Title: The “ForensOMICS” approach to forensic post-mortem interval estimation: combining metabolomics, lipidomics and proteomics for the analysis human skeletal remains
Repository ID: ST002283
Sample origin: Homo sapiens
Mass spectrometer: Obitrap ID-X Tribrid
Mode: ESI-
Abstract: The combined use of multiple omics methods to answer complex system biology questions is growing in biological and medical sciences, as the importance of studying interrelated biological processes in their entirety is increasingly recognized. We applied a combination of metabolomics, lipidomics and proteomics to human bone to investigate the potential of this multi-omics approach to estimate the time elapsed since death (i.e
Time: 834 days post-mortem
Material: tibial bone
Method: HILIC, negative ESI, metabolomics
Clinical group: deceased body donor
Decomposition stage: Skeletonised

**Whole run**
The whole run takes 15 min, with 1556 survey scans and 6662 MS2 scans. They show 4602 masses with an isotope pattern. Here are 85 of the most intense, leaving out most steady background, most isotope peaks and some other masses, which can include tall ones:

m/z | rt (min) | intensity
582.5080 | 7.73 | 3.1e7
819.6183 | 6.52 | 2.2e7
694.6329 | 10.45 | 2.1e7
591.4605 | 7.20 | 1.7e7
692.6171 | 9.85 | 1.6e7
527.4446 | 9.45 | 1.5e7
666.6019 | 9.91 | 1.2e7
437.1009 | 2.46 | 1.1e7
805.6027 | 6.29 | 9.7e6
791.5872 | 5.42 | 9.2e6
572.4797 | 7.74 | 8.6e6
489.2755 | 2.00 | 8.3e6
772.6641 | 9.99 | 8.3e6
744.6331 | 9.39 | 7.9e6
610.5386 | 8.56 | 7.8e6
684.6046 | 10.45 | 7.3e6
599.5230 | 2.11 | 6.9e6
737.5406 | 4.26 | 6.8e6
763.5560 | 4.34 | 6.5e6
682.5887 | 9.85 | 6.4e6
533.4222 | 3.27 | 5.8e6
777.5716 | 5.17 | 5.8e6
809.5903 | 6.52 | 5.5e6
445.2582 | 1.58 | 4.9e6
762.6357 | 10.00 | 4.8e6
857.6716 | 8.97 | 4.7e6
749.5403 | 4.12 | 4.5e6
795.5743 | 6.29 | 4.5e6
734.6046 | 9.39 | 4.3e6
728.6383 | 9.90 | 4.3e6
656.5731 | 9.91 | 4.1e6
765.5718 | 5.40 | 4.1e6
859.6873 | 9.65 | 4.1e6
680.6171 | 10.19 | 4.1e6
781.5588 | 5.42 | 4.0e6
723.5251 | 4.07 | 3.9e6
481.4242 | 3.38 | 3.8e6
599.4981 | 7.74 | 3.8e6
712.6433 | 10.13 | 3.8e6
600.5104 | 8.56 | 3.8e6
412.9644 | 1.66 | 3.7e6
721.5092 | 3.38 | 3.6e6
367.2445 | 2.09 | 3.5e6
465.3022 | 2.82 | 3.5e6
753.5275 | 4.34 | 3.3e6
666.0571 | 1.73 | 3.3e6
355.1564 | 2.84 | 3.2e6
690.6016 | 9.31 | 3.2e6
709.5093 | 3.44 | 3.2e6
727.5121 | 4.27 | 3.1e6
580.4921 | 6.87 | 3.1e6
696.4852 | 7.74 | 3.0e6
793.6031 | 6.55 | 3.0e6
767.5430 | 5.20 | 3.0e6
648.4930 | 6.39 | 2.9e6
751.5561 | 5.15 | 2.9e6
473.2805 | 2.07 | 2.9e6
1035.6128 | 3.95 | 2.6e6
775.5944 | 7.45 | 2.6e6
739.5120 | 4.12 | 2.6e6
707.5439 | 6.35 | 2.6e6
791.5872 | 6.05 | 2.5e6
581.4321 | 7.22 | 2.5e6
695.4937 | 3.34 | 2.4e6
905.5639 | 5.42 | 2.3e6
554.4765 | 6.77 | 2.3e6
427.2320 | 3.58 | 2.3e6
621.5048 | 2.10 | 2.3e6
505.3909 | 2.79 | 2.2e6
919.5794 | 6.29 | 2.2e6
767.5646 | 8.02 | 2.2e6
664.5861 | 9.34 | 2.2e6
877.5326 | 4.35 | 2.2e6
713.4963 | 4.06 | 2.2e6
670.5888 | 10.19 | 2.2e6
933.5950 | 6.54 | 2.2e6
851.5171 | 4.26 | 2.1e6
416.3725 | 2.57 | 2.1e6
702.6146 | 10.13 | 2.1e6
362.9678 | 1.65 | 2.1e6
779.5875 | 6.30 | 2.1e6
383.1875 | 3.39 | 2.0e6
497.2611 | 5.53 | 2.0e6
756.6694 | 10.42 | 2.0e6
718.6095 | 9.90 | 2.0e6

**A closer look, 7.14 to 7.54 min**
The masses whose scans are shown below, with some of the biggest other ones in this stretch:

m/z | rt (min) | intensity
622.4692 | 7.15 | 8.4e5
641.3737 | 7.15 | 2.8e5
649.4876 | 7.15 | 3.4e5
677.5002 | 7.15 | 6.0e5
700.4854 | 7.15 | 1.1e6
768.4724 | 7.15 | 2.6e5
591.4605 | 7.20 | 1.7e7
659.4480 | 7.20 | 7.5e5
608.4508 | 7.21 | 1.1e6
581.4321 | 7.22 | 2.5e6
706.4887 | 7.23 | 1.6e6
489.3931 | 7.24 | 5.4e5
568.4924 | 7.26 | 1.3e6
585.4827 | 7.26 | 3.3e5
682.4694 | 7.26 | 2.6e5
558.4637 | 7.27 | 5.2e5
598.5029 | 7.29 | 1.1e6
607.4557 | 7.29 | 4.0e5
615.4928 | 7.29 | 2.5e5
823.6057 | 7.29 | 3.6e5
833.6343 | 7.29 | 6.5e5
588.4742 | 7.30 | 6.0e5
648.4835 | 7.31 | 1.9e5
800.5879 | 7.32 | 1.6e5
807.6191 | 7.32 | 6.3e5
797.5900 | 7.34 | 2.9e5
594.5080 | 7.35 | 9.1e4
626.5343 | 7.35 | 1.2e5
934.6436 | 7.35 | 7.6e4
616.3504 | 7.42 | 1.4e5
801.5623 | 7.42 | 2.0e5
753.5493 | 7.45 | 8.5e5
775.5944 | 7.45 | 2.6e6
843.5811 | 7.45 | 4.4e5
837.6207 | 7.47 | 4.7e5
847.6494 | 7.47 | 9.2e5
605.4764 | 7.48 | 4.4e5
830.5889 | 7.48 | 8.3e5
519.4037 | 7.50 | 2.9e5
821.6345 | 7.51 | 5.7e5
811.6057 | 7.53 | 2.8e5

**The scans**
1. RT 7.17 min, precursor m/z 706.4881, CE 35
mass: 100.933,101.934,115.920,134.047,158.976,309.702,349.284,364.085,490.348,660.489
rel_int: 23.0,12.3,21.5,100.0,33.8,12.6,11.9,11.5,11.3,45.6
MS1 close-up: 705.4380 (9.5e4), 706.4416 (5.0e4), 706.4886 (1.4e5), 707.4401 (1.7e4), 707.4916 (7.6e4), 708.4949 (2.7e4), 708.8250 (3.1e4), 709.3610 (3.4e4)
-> Ion formula probably C41H64N5O5-.
Candidates for C40H63N5O3 [M+HCOO]-, with the chance of each:
- adenosylhopane, CC(CCC1OC(n2cnc3c(N)ncnc32)C(O)C1O)C1CCC2(C)C1CCC1(C)C2CCC2C3(C)CCCC(C)(C)C3CCC21C (0.32)
- CC(CCC1OC(n2cnc3c(N)ncnc32)C(O)C1O)C1CC2CCC3(C)C(CCC4C5(C)CCCC(C)(C)C5CCC43C)C2(C)C1 (0.03)
- something else (0.65)
Peaks:
- 134.047 C5H4N5-
- 490.348 C29H48NO5-
- 660.489 C40H62N5O3- loss of CH2O2

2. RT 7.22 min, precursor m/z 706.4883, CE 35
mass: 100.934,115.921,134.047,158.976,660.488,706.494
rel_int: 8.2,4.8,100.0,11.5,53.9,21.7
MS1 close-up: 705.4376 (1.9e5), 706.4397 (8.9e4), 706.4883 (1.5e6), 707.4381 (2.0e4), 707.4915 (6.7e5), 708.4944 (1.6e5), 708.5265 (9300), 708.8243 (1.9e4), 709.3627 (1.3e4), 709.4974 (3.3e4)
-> Likely formula C40H63N5O3 ([M+HCOO]-, ion C41H64N5O5-).
Candidates for C40H63N5O3 [M+HCOO]-, with the chance of each:
- adenosylhopane, CC(CCC1OC(n2cnc3c(N)ncnc32)C(O)C1O)C1CCC2(C)C1CCC1(C)C2CCC2C3(C)CCCC(C)(C)C3CCC21C (0.32)
- CC(CCC1OC(n2cnc3c(N)ncnc32)C(O)C1O)C1CC2CCC3(C)C(CCC4C5(C)CCCC(C)(C)C5CCC43C)C2(C)C1 (0.03)
- something else (0.65)
Peaks:
- 134.047 C5H4N5-
- 660.488 C40H62N5O3- loss of CH2O2
- 706.494 C41H64N5O5- precursor

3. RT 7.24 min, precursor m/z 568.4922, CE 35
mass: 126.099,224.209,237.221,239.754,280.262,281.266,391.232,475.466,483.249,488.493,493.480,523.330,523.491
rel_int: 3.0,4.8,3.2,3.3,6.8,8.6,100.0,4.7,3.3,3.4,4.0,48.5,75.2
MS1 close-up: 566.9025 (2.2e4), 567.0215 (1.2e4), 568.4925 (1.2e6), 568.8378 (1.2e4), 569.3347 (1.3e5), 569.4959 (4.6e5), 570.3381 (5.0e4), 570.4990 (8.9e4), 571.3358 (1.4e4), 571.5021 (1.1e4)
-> Ion formula probably C34H66NO5-. This scan alone may not settle the call. Some main peaks are unassigned, so the spectrum may be mixed.

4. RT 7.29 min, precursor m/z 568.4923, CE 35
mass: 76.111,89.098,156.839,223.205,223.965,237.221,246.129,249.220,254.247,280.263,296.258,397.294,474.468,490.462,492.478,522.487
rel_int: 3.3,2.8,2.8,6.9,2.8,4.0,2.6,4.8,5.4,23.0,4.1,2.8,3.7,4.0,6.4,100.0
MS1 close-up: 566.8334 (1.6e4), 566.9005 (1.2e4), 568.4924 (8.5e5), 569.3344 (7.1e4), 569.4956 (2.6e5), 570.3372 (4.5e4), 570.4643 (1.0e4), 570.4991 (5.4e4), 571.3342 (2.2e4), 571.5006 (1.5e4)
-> Ion formula C34H66NO5-; adduct and structure open. Class: Sphingolipids.
Peaks:
- 223.205 C15H27O-
- 249.220 C17H29O-
- 254.247 C16H32NO-
- 280.263 C18H34NO-
- 296.258 C18H34NO2-
- 492.478 C32H62NO2- loss of C2H4O3
- 522.487 C33H64NO3- loss of CH2O2

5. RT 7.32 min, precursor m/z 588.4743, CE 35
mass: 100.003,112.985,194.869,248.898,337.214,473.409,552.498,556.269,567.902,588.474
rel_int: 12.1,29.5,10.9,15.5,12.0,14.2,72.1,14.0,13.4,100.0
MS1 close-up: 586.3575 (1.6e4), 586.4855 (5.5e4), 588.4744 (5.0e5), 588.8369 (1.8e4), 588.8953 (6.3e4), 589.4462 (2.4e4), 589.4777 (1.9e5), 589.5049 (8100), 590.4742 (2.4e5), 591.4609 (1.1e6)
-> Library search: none. Formula: undetermined. Neutral losses: HCl to 552.498.

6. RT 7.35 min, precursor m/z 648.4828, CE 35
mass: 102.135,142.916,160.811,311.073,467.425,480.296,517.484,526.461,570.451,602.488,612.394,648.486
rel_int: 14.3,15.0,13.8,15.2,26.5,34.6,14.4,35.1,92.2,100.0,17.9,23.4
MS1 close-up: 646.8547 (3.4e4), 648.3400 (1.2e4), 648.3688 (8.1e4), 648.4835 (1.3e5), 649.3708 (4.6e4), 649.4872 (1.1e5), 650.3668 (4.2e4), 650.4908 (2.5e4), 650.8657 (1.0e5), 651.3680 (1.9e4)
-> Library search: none. Ranked ion formulas (unconfirmed): C38H66NO7-, score 0.53. Assuming C38H66NO7-: assigned ions: 570.451 C36H60NO4-, 526.461 C35H60NO2-, 480.296 C26H42NO7-, 467.425 C33H55O-.

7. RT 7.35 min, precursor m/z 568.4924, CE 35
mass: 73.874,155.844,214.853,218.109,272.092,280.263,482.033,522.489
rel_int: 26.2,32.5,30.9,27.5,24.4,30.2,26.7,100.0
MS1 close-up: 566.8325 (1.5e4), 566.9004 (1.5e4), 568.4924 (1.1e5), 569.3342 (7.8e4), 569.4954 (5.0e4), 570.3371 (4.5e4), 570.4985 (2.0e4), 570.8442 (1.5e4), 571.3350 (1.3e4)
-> Ion formula probably C34H66NO5-.

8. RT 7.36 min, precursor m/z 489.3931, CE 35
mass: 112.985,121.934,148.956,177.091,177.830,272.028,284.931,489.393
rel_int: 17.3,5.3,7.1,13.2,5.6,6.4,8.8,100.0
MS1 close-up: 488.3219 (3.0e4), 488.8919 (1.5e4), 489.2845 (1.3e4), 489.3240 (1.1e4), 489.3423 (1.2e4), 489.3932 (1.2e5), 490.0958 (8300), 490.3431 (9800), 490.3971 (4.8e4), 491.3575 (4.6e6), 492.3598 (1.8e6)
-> Ion formula C31H53O4-; adduct and structure open. This scan alone may not settle the call.

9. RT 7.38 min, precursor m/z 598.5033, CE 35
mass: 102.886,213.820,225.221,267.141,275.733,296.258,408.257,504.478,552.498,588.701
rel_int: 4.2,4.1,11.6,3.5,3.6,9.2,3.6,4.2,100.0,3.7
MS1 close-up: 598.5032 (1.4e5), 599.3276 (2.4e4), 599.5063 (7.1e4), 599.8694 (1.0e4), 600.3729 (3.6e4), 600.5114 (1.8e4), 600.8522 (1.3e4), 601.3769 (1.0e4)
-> Ion formula C35H68NO6-; adduct and structure open. Class: Sphingolipids.
Peaks:
- 225.221 C15H29O-
- 296.258 C18H34NO2-
- 504.478 C33H62NO2- loss of C2H6O4
- 552.498 C34H66NO4- loss of CH2O2

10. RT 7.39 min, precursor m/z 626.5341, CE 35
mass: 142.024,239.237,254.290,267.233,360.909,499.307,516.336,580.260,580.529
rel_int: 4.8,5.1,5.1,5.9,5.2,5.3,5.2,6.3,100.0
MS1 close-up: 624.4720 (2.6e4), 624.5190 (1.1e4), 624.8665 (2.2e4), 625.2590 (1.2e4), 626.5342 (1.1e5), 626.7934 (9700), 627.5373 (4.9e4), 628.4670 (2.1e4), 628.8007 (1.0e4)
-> Ion formula probably C37H72NO6-.
Peaks:
- 239.237 C16H31O-
- 267.233 C17H31O2-
- 580.529 C36H70NO4- loss of CH2O2

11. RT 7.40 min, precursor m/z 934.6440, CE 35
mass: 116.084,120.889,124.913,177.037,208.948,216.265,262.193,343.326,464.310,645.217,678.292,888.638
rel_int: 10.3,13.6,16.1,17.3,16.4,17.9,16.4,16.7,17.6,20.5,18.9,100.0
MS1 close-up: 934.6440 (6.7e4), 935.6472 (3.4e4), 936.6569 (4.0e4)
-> Ion formula probably C53H93NO10P-. This scan alone may not settle the call.
Peaks:
- 208.948 C4H2O8P-
- 888.638 C52H91NO8P- loss of CH2O2

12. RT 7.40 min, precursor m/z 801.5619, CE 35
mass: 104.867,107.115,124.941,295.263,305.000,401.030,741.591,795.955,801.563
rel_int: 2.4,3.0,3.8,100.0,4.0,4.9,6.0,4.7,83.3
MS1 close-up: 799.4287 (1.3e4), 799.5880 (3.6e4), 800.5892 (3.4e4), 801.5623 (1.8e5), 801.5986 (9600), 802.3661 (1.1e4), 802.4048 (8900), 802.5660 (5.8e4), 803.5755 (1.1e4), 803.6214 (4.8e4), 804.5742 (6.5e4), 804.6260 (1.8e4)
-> Ion formula probably C44H82O10P-.
Peaks:
- 295.263 C19H35O2-
- 801.563 C44H82O10P- precursor

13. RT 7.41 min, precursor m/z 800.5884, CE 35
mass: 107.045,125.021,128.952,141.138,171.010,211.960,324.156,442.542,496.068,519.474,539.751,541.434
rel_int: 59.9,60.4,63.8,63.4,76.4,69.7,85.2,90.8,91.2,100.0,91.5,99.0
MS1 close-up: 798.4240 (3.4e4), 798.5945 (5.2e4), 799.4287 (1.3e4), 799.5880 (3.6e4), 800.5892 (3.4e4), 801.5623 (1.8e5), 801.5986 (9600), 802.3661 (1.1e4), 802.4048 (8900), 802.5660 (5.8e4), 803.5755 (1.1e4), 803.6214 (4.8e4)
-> Ion formula probably C44H82NO11-. This scan alone may not settle the call. Some main peaks are unassigned, so the spectrum may be mixed.

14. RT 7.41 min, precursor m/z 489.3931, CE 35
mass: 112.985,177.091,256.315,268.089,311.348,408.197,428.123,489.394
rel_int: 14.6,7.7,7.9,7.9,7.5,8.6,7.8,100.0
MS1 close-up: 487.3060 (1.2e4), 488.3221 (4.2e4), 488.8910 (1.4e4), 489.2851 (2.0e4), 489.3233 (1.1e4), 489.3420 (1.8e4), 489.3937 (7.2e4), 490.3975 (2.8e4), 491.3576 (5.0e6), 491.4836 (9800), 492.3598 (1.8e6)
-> Ion formula probably C31H53O4-. This scan alone may not settle the call.

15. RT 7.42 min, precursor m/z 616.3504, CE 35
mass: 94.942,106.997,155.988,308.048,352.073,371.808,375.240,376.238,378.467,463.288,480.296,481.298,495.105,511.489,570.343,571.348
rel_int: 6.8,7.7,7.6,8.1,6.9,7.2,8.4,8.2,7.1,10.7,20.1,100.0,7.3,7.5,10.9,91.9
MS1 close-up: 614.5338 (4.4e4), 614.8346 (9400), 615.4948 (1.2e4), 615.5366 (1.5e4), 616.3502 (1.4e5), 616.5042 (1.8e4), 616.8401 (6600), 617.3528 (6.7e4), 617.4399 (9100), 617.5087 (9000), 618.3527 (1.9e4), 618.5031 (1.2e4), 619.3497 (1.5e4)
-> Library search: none. Ranked ion formulas (unconfirmed): C27H55NO12P-, score 0.12. Neutral losses: CH2O2 to 570.343.

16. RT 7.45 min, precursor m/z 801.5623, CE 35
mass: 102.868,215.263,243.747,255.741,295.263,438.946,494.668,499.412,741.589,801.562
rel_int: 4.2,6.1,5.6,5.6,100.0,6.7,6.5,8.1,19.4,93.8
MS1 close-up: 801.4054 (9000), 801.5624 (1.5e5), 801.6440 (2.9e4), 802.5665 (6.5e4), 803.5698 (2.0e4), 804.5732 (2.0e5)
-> Ion formula probably C44H82O10P-.
Peaks:
- 295.263 C19H35O2-
- 499.412 C33H55O3-
- 801.562 C44H82O10P- precursor

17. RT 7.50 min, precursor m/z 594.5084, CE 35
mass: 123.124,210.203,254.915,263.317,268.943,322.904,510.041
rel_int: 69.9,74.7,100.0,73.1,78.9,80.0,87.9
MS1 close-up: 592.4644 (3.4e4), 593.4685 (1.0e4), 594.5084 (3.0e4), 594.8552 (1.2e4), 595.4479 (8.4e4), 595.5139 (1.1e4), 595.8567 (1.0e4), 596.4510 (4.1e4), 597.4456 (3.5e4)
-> Ion formula probably C36H68NO5-. This scan alone may not settle the call. Some main peaks are unassigned, so the spectrum may be mixed.

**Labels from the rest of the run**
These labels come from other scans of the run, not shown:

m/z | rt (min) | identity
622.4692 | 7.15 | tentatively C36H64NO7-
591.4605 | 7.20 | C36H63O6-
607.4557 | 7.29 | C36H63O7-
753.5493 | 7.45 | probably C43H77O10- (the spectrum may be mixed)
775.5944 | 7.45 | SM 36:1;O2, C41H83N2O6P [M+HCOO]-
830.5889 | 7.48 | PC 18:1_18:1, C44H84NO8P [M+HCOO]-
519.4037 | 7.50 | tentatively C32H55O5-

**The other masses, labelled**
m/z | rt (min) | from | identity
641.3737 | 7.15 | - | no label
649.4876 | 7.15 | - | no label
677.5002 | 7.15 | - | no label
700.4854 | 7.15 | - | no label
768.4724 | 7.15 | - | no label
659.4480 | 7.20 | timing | probably [M+HCOO+HCOONa]- of the molecule that gives 591.4605 (C35H62O4)
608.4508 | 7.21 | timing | probably [M+NO3]- of the molecule that gives 591.4605 (C35H62O4)
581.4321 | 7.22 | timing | probably [M+Cl]- of the molecule that gives 591.4605 (C35H62O4)
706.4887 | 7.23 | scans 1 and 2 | probably C40H63N5O3 [M+HCOO]-
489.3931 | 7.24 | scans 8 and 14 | probably C31H53O4-
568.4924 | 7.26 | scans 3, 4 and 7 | tentatively C34H66NO5- (the spectrum may be mixed), which with 558.4637 and 585.4827 fits [M+HCOO]- of C33H65NO3
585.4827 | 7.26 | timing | probably [M+NO3]- of the molecule that gives 568.4924 (tentatively C33H65NO3)
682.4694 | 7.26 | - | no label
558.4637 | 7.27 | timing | probably [M+Cl]- of the molecule that gives 568.4924 (tentatively C33H65NO3)
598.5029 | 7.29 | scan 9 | C35H68NO6-, which with 588.4742 and 615.4928 fits [M+HCOO]- of C34H67NO4
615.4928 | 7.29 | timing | probably [M+NO3]- of the molecule that gives 598.5029 (C34H67NO4)
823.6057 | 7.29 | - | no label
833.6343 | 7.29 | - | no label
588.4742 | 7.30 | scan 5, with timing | probably [M+Cl]- of the molecule that gives 598.5029 (C34H67NO4)
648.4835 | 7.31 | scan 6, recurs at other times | no label (perhaps background, or a peak's tail)
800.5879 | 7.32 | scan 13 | tentatively C44H82NO11- (the spectrum may be mixed)
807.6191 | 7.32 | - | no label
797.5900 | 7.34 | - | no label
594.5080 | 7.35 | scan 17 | tentatively C36H68NO5- (the spectrum may be mixed)
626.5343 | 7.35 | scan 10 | tentatively C37H72NO6-
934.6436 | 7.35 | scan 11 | tentatively C53H93NO10P-
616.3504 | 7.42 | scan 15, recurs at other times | no label (perhaps background, or a peak's tail)
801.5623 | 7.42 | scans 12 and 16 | tentatively C44H82O10P-
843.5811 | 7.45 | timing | probably [M+HCOO+HCOONa]- of the molecule that gives 775.5944 (SM 36:1;O2)
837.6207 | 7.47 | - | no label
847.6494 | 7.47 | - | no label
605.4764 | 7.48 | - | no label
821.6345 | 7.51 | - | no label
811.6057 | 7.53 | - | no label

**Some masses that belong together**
- At 7.20 min, 4 masses probably come from one molecule, C35H62O4: 591.4605 [M+HCOO]-, 581.4321 [M+Cl]-, 608.4508 [M+NO3]- and 659.4480 [M+HCOO+HCOONa]-.
- At 7.26 min, 3 masses probably come from one molecule, C33H65NO3: 568.4924 [M+HCOO]-, 558.4637 [M+Cl]- and 585.4827 [M+NO3]-.
- At 7.29 min, 3 masses probably come from one molecule, C34H67NO4: 598.5029 [M+HCOO]-, 588.4742 [M+Cl]- and 615.4928 [M+NO3]-.
- At 7.45 min, 2 masses probably come from one molecule, SM 36:1;O2 (C41H83N2O6P): 775.5944 [M+HCOO]- and 843.5811 [M+HCOO+HCOONa]-.